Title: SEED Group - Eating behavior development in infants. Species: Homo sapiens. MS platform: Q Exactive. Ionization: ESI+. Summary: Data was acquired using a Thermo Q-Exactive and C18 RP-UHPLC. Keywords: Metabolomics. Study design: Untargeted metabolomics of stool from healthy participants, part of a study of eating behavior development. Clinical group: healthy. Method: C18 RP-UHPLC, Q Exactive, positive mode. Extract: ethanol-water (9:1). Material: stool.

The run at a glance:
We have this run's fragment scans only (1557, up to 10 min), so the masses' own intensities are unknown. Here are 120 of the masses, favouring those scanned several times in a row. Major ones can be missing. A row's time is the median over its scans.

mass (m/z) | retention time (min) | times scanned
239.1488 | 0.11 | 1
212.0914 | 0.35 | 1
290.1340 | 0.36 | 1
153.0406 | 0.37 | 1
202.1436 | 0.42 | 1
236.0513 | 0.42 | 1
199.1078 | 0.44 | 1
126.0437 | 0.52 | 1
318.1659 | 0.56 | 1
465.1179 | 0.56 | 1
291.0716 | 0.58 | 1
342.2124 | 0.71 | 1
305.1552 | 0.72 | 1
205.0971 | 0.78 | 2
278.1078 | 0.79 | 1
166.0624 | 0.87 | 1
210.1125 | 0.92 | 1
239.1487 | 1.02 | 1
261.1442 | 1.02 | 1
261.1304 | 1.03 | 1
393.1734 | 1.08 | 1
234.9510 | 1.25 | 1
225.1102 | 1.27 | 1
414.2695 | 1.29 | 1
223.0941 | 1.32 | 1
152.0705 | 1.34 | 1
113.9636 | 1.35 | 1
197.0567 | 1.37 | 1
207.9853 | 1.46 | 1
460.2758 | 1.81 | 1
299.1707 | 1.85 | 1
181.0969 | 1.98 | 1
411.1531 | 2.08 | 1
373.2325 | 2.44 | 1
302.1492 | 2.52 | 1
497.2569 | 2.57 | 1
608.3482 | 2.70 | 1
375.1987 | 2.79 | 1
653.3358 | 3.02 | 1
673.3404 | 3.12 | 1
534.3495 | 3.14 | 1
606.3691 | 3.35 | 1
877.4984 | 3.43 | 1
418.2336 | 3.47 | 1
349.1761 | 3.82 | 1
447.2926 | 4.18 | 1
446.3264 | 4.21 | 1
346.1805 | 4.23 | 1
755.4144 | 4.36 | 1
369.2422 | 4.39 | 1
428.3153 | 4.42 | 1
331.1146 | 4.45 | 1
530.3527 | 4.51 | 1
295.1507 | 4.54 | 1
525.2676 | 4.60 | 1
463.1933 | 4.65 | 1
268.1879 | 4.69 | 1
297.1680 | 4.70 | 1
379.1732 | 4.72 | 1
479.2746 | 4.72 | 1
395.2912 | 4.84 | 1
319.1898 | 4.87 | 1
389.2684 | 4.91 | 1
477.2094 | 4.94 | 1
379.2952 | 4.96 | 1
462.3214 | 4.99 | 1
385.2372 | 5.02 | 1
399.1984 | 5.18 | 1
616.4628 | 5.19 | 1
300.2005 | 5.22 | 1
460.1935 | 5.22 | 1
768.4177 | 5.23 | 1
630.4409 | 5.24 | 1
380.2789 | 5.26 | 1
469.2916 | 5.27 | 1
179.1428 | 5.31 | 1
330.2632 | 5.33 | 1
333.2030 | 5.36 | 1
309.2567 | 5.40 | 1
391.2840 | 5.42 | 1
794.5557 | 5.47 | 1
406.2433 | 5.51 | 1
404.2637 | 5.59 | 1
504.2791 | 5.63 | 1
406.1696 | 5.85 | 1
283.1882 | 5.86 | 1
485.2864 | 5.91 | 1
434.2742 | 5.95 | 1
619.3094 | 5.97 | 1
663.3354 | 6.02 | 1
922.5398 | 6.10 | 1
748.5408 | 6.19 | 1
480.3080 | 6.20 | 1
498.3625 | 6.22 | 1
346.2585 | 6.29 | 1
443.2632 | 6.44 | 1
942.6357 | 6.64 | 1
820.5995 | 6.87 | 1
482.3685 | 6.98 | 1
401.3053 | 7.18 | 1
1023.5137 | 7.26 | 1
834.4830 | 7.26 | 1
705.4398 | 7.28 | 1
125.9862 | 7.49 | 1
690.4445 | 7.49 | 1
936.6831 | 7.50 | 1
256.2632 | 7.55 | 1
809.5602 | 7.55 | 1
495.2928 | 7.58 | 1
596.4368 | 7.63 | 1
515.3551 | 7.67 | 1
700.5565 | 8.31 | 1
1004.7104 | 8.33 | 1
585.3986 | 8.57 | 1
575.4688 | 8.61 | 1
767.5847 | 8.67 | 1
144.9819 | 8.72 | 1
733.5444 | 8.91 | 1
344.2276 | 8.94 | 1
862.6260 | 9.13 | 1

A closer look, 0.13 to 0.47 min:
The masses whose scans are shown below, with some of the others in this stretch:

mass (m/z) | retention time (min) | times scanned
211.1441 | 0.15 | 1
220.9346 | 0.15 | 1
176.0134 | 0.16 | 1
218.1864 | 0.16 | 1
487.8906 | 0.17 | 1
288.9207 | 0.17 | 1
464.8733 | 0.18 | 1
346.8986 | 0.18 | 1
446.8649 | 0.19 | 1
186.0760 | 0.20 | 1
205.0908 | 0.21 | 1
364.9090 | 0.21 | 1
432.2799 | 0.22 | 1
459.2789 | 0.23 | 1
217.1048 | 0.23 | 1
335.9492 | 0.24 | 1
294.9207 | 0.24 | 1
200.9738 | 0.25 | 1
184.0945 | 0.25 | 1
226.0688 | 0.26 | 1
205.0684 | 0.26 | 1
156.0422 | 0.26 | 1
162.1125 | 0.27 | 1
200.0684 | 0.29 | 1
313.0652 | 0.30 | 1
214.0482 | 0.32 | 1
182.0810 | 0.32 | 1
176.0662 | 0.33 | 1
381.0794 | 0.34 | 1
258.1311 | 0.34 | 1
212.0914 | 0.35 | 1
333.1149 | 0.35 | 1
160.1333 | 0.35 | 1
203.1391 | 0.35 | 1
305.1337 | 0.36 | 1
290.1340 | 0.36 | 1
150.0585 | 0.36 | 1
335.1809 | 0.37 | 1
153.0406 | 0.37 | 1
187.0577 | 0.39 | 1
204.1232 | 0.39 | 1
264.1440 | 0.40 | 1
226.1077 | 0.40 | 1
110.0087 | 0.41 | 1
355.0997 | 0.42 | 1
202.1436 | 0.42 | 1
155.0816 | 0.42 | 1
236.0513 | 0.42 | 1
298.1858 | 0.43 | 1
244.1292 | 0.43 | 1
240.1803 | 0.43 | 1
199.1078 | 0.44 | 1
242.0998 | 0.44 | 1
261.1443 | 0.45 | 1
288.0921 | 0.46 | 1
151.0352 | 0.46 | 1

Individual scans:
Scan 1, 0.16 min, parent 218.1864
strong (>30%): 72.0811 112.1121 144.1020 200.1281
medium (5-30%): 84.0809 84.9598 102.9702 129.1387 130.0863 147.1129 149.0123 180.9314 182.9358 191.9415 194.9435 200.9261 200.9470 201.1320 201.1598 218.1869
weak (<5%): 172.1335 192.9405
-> Ion formula probably C10H24N3O2+.

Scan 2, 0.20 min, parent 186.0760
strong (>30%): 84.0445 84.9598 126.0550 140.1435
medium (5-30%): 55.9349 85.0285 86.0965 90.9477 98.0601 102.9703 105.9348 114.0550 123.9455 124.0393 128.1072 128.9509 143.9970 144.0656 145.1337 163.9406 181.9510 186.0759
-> The ion is C8H12NO4+.
Peaks:
  84.0445 = C4H6NO+
  85.0285 = C4H5O2+
  86.0965 = C5H12N+ (loss of C3O4)
  98.0601 = C5H8NO+ (loss of C3H4O3)
  114.0550 = C5H8NO2+ (loss of C3H4O2)
  124.0393 = C6H6NO2+ (loss of C2H6O2)
  126.0550 = C6H8NO2+ (loss of C2H4O2)
  144.0656 = C6H10NO3+ (loss of C2H2O)
  186.0759 = precursor
Ranked candidates for C8H13NO5 [M+H-H2O]+:
  CC(=O)NC1C2OCC(O2)C(O)C1O: 17%
  none of these: 83%

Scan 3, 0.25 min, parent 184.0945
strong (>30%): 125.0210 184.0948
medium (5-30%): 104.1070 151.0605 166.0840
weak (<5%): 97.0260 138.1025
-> The ion is C7H15NNaO3+.
Peaks:
  104.1070 = C5H14NO+ (loss of C2HNaO2)
  125.0210 = C4H6NaO3+ (loss of C3H9N)
  166.0840 = C7H13NNaO2+ (loss of H2O)
  184.0948 = precursor
Ranked candidates for C7H16NO3 [M+Na]+:
  Carnitine, C[N+](C)(C)CC(O)CC(=O)O: 43%
  none of these: 57%

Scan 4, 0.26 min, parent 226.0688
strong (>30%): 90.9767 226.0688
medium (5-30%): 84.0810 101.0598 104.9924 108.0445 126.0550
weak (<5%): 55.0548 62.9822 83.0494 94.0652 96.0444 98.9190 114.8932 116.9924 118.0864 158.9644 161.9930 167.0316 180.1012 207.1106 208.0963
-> Ion formula probably C8H13NNaO5+. This scan alone may not settle the call.

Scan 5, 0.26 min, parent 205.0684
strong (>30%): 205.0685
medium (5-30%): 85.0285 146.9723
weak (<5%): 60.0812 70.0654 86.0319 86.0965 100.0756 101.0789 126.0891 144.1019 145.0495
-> Formula: undetermined. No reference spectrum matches.

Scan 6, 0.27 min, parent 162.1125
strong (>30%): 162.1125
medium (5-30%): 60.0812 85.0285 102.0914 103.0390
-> The ion is C7H16NO3+.
Peaks:
  60.0812 = C3H10N+
  85.0285 = C4H5O2+
  102.0914 = C5H12NO+ (loss of C2H4O2)
  103.0390 = C4H7O3+ (loss of C3H9N)
  162.1125 = precursor

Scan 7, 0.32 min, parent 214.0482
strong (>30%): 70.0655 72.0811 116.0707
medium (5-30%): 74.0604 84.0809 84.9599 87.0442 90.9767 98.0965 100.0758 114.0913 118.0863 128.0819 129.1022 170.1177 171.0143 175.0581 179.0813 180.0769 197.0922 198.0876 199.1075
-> Precursor loses H3PO4 to 116.0707. Small ions: 118.0863 C5H12NO2+, 116.0707 C5H10NO2+, 100.0758 C5H10NO+, 87.0442 C4H7O2+, 74.0604 C3H8NO+, 72.0811 C4H10N+, 70.0655 C4H8N+. Formula: undetermined. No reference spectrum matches.

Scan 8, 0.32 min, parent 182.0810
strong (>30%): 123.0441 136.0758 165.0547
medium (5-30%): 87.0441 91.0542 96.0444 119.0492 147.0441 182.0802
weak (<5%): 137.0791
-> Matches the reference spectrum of Tyrosine. Formula C9H11NO3, ion [M+H]+, structure NC(Cc1ccc(O)cc1)C(=O)O.
Peaks:
  91.0542 = C7H7+ (loss of C2H5NO3)
  119.0492 = C8H7O+ (loss of CH5NO2)
  123.0441 = C7H7O2+ (loss of C2H5NO)
  136.0758 = C8H10NO+ (loss of CH2O2)
  147.0441 = C9H7O2+ (loss of H2O + NH3)
  165.0547 = C9H9O3+ (loss of NH3)
  182.0802 = precursor

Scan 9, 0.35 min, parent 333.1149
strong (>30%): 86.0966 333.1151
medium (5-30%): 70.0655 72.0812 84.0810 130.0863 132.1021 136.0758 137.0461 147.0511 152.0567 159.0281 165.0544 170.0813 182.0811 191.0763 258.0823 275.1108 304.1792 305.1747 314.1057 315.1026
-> Precursor loses C2H5NO2 to 258.0823. Small ions: 132.1021 C6H14NO2+, 130.0863 C6H12NO2+, 86.0966 C5H12N+, 84.0810 C5H10N+, 72.0812 C4H10N+, 70.0655 C4H8N+. Formula: undetermined. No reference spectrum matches.

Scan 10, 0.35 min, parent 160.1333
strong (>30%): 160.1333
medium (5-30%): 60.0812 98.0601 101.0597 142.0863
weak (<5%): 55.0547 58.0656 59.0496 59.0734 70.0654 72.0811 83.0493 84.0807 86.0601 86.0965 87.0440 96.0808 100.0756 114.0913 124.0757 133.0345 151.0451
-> The ion is C8H18NO2+.
Peaks:
  55.0547 = C4H7+
  58.0656 = C3H8N+
  59.0496 = C3H7O+
  60.0812 = C3H10N+
  70.0654 = C4H8N+ (loss of C4H10O2)
  72.0811 = C4H10N+ (loss of C4H8O2)
  83.0493 = C5H7O+
  86.0601 = C4H8NO+ (loss of C4H10O)
  86.0965 = C5H12N+ (loss of C3H6O2)
  87.0440 = C4H7O2+ (loss of C4H11N)
  96.0808 = C6H10N+
  98.0601 = C5H8NO+
  100.0756 = C5H10NO+ (loss of C3H8O)
  101.0597 = C5H9O2+ (loss of C3H9N)
  114.0913 = C6H12NO+ (loss of C2H6O)
  160.1333 = precursor

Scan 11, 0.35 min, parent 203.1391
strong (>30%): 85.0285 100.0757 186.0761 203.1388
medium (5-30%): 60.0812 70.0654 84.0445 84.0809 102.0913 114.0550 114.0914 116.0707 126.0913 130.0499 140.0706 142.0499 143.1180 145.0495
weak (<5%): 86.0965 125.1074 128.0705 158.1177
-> The ion is C9H19N2O3+.
Peaks:
  60.0812 = C3H10N+
  70.0654 = C4H8N+
  84.0445 = C4H6NO+
  84.0809 = C5H10N+
  85.0285 = C4H5O2+
  86.0965 = C5H12N+
  100.0757 = C5H10NO+
  102.0913 = C5H12NO+
  114.0550 = C5H8NO2+ (loss of C4H11NO)
  114.0914 = C6H12NO+ (loss of C3H7NO2)
  116.0707 = C5H10NO2+ (loss of C4H9NO)
  125.1074 = C7H13N2+ (loss of C2H6O3)
  126.0913 = C7H12NO+ (loss of C2H7NO2)
  128.0705 = C6H10NO2+ (loss of C3H9NO)
  130.0499 = C5H8NO3+ (loss of C4H11N)
  140.0706 = C7H10NO2+
  143.1180 = C7H15N2O+ (loss of C2H4O2)
  158.1177 = C8H16NO2+ (loss of CH3NO)
  203.1388 = precursor

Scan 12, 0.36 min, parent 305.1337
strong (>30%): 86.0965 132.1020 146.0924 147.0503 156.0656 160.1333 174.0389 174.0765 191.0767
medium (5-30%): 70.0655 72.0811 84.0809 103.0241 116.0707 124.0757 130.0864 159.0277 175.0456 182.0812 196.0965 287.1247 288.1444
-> Ion formula probably C12H21N2O7+.
Peaks:
  70.0655 = C4H8N+
  72.0811 = C4H10N+
  84.0809 = C5H10N+
  86.0965 = C5H12N+
  116.0707 = C5H10NO2+
  124.0757 = C7H10NO+
  130.0864 = C6H12NO2+
  132.1020 = C6H14NO2+
  156.0656 = C7H10NO3+
  160.1333 = C8H18NO2+
  174.0389 = C6H8NO5+
  174.0765 = C7H12NO4+
  182.0812 = C9H12NO3+
  196.0965 = C10H14NO3+
  287.1247 = C12H19N2O6+ (loss of H2O)
Ranked candidates for C12H20N2O7 [M+H]+:
  dysiherbaine, CNC1C(O)COC2CC(CC(N)C(=O)O)(C(=O)O)OC21: 10%
  Deoxyfructosazine, OCC(O)C(O)Cc1cnc(C(O)C(O)C(O)CO)cn1: 7%
  CC(C)CC(NC(=O)C(N)CC(C(=O)O)C(=O)O)C(=O)O: 4%
  none of these: 79%

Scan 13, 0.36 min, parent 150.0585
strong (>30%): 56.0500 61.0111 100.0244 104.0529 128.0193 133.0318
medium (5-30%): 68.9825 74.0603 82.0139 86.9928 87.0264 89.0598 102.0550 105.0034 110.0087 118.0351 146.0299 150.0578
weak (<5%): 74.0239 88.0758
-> Methionine, CSCCC(N)C(=O)O; C5H11NO2S, [M+H]+. No standard was run. Likely class: Carboxylic acids and derivatives.
Peaks:
  56.0500 = C3H6N+ (loss of C2H6O2S)
  61.0111 = C2H5S+ (loss of C3H7NO2)
  74.0239 = C2H4NO2+ (loss of C3H8S)
  74.0603 = C3H8NO+ (loss of C2H4OS)
  87.0264 = C4H7S+ (loss of CH5NO2)
  88.0758 = C4H10NO+ (loss of CH2OS)
  89.0598 = C4H9O2+ (loss of CH3NS)
  102.0550 = C4H8NO2+ (loss of CH4S)
  104.0529 = C4H10NS+ (loss of CH2O2)
  133.0318 = C5H9O2S+ (loss of NH3)
  150.0578 = precursor
Ranked candidates for C5H11NO2S [M+H]+:
  Methionine, CSCCC(N)C(=O)O: 92%
  none of these: 8%

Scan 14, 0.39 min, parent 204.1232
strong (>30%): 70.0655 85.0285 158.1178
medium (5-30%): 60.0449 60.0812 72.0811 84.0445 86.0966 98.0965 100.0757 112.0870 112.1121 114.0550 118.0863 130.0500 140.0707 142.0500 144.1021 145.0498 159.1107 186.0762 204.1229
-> The ion is C9H18NO4+.
Peaks:
  60.0449 = C2H6NO+
  60.0812 = C3H10N+
  70.0655 = C4H8N+
  72.0811 = C4H10N+
  84.0445 = C4H6NO+
  85.0285 = C4H5O2+
  86.0966 = C5H12N+
  98.0965 = C6H12N+
  100.0757 = C5H10NO+
  112.1121 = C7H14N+ (loss of C2H4O4)
  114.0550 = C5H8NO2+ (loss of C4H10O2)
  118.0863 = C5H12NO2+ (loss of C4H6O2)
  130.0500 = C5H8NO3+ (loss of C4H10O)
  140.0707 = C7H10NO2+
  142.0500 = C6H8NO3+
  144.1021 = C7H14NO2+ (loss of C2H4O2)
  145.0498 = C6H9O4+ (loss of C3H9N)
  158.1178 = C8H16NO2+ (loss of CH2O2)
  204.1229 = precursor

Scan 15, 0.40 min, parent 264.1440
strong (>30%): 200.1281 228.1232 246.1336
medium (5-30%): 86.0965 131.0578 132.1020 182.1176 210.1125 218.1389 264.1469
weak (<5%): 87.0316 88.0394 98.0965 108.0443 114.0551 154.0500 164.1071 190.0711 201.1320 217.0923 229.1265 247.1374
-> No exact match. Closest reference: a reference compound, CC(C)CC(NC(C=O)C(O)C(O)C(O)CO)C(=O)O ([M+H]+ 294.1547), shifted by -30.0106 (-CH2O). So [M+H]+ of C11H21NO6. The scaffold is a hypothesis.
Peaks:
  86.0965 = C5H12N+
  88.0394 = C3H6NO2+
  98.0965 = C6H12N+
  114.0551 = C5H8NO2+
  132.1020 = C6H14NO2+
  164.1071 = C10H14NO+
  182.1176 = C10H16NO2+
  190.0711 = C7H12NO5+ (loss of C4H10O)
  200.1281 = C10H18NO3+ (loss of CH2O2 + H2O)
  210.1125 = C11H16NO3+ (loss of 3 H2O)
  218.1389 = C10H20NO4+ (loss of CH2O2)
  228.1232 = C11H18NO4+ (loss of 2 H2O)
  246.1336 = C11H20NO5+ (loss of H2O)
  264.1469 = precursor

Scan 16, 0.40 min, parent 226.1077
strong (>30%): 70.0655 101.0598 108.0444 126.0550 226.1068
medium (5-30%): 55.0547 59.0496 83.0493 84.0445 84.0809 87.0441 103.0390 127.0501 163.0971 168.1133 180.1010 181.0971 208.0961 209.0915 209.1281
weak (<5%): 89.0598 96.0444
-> The ion is C11H16NO4+.
Peaks:
  55.0547 = C4H7+
  59.0496 = C3H7O+
  70.0655 = C4H8N+
  83.0493 = C5H7O+
  84.0445 = C4H6NO+
  84.0809 = C5H10N+
  87.0441 = C4H7O2+
  89.0598 = C4H9O2+
  96.0444 = C5H6NO+
  101.0598 = C5H9O2+
  103.0390 = C4H7O3+
  108.0444 = C6H6NO+
  126.0550 = C6H8NO2+
  180.1010 = C10H14NO2+ (loss of CH2O2)
  208.0961 = C11H14NO3+ (loss of H2O)
  226.1068 = precursor

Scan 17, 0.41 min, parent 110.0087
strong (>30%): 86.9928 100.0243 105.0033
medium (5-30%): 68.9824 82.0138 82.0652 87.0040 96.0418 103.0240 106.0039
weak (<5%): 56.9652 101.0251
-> Probably not a sample metabolite as such: magnesium adduct ion, MgC3H4NO2+.

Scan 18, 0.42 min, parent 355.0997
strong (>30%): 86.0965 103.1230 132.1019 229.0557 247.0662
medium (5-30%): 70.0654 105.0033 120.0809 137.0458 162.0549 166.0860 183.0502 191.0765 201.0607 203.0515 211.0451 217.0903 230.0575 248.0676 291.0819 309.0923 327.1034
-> Formula candidates: C12H15N6O7+, score 0.65. If right, neutral C12H14N6O7, [M+H]+. If C12H15N6O7+: assigned product ions: 327.1034 C11H15N6O6+, 247.0662 C7H11N4O6+, 229.0557 C7H9N4O5+, 211.0451 C7H7N4O4+, 201.0607 C6H9N4O4+, 191.0765 C5H11N4O4+, 183.0502 C5H11O7+, 166.0860 C9H12NO2+, 162.0549 C9H8NO2+, 137.0458 C5H5N4O+, 120.0809 C8H10N+, 70.0654 C4H8N+. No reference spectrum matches.

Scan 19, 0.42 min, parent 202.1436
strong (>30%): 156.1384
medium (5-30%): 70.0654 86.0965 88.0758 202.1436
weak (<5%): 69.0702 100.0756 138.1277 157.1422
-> C10H20NO3+; most likely C10H19NO3 as [M+H]+. No structure assigned.
Peaks:
  70.0654 = C4H8N+
  86.0965 = C5H12N+
  88.0758 = C4H10NO+
  138.1277 = C9H16N+ (loss of CH2O2 + H2O)
  156.1384 = C9H18NO+ (loss of CH2O2)
  202.1436 = precursor
Ranked candidates for C10H19NO3 [M+H]+:
  CC(=O)C(C)NC(CC(C)C)C(=O)O (in silico): 8%
  CCC(C)C(NC(C)C(C)=O)C(=O)O (in silico): 7%
  none of these: 85%

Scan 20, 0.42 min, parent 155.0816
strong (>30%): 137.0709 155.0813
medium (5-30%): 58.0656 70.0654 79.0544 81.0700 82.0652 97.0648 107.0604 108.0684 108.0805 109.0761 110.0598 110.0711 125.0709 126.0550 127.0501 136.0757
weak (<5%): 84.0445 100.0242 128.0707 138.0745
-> C7H11N2O2+; most likely C7H10N2O2 as [M+H]+. No structure assigned.
Peaks:
  58.0656 = C3H8N+ (loss of C4H3NO2)
  70.0654 = C4H8N+ (loss of C3H3NO2)
  79.0544 = C6H7+ (loss of CH4N2O2)
  81.0700 = C6H9+ (loss of CH2N2O2)
  82.0652 = C5H8N+ (loss of C2H3NO2)
  84.0445 = C4H6NO+ (loss of C3H5NO)
  97.0648 = C6H9O+ (loss of CH2N2O)
  107.0604 = C6H7N2+ (loss of CH4O2)
  108.0684 = C6H8N2+•
  109.0761 = C6H9N2+ (loss of CH2O2)
  110.0598 = C6H8NO+ (loss of CH3NO)
  125.0709 = C6H9N2O+ (loss of CH2O)
  126.0550 = C6H8NO2+ (loss of CH3N)
  127.0501 = C5H7N2O2+ (loss of C2H4)
  128.0707 = C6H10NO2+ (loss of HCN)
  137.0709 = C7H9N2O+ (loss of H2O)
  155.0813 = precursor

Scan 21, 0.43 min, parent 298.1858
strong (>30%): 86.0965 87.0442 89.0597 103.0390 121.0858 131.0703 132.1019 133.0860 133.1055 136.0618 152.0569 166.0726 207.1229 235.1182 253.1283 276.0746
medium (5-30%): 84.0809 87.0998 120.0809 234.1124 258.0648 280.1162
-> The ion is C12H28NO7+. This scan alone may not settle the call.
Peaks:
  87.0442 = C4H7O2+
  89.0597 = C4H9O2+
  103.0390 = C4H7O3+
  121.0858 = C5H13O3+
  131.0703 = C6H11O3+
  207.1229 = C9H19O5+ (loss of C3H9NO2)
  235.1182 = C10H19O6+
  253.1283 = C10H21O7+ (loss of C2H7N)

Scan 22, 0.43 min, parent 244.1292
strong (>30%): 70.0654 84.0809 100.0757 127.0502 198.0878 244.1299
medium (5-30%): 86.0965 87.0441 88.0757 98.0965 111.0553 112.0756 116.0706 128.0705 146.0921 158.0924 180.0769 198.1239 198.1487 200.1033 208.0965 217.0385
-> Ion formula probably C10H18N3O4+.
Peaks:
  70.0654 = C4H8N+
  84.0809 = C5H10N+
  86.0965 = C5H12N+
  87.0441 = C4H7O2+
  88.0757 = C4H10NO+
  98.0965 = C6H12N+
  100.0757 = C5H10NO+
  111.0553 = C5H7N2O+
  112.0756 = C6H10NO+
  116.0706 = C5H10NO2+
  127.0502 = C5H7N2O2+
  128.0705 = C6H10NO2+
  146.0921 = C5H12N3O2+ (loss of C5H6O2)
  158.0924 = C6H12N3O2+ (loss of C4H6O2)
  180.0769 = C8H10N3O2+
  198.0878 = C8H12N3O3+ (loss of C2H6O)
  198.1239 = C9H16N3O2+ (loss of CH2O2)
  200.1033 = C8H14N3O3+ (loss of C2H4O)
  244.1299 = precursor

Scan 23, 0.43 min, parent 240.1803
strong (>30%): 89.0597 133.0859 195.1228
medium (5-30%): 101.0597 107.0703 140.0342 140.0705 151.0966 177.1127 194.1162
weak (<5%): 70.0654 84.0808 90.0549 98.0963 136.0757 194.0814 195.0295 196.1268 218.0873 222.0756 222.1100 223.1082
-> Likely 3,6,9,12-Tetraoxatetradecan-1-ol, CCOCCOCCOCCOCCO (C10H22O5, [M+NH4]+).
Peaks:
  89.0597 = C4H9O2+
  101.0597 = C5H9O2+
  107.0703 = C4H11O3+ (piece *OCCOCCO)
  151.0966 = C6H15O4+ (piece *OCCOCCOCCO)
  177.1127 = C8H17O4+
  195.1228 = C8H19O5+ (loss of C2H7N)
Ranked candidates for C10H22O5 [M+NH4]+:
  3,6,9,12-Tetraoxatetradecan-1-ol, CCOCCOCCOCCOCCO: 70%
  none of these: 30%

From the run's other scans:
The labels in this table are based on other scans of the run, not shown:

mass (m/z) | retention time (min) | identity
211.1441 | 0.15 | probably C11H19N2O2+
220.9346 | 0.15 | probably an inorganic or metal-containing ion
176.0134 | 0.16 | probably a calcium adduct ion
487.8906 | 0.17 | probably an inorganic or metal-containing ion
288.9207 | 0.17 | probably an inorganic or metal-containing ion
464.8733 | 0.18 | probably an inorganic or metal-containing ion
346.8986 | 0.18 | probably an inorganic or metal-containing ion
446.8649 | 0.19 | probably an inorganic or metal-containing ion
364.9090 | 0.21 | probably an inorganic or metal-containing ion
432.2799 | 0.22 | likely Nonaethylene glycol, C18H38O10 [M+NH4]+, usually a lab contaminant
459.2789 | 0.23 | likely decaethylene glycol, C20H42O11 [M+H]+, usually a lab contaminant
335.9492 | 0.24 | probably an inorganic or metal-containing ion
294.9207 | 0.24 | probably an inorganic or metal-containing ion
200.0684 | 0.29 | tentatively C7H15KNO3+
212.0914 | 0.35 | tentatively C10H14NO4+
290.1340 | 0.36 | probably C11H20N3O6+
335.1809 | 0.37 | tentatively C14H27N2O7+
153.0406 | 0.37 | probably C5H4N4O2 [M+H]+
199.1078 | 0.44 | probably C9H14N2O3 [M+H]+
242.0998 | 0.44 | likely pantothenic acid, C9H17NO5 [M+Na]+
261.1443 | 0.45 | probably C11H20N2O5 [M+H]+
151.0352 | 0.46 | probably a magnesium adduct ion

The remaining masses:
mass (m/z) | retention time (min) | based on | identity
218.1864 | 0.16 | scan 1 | tentatively C10H24N3O2+
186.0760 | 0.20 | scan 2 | C8H12NO4+
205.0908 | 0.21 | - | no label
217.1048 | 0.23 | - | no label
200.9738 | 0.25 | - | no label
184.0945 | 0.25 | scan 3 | C7H15NNaO3+
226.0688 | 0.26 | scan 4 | tentatively C8H13NNaO5+
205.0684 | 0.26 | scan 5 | no label
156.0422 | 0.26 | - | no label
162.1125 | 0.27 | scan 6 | C7H16NO3+
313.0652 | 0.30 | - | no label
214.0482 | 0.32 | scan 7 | no label
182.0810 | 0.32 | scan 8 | putatively Tyrosine, C9H11NO3 [M+H]+
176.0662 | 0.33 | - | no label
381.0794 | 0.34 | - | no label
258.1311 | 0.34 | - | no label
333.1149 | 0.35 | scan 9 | no label
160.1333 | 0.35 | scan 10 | C8H18NO2+
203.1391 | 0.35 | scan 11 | C9H19N2O3+
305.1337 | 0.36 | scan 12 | tentatively C12H21N2O7+
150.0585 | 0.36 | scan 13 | Methionine, C5H11NO2S [M+H]+
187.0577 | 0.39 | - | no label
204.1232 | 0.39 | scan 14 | C9H18NO4+
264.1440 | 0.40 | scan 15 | probably C11H21NO6 [M+H]+
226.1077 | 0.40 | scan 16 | C11H16NO4+
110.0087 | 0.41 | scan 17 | probably a magnesium adduct ion
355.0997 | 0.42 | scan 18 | no label
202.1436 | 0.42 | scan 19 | probably C10H19NO3 [M+H]+
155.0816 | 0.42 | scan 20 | probably C7H10N2O2 [M+H]+
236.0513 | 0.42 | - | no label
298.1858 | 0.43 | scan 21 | probably C12H28NO7+
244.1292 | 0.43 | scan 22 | tentatively C10H18N3O4+
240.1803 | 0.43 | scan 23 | likely 3,6,9,12-Tetraoxatetradecan-1-ol, C10H22O5 [M+NH4]+, usually a lab contaminant
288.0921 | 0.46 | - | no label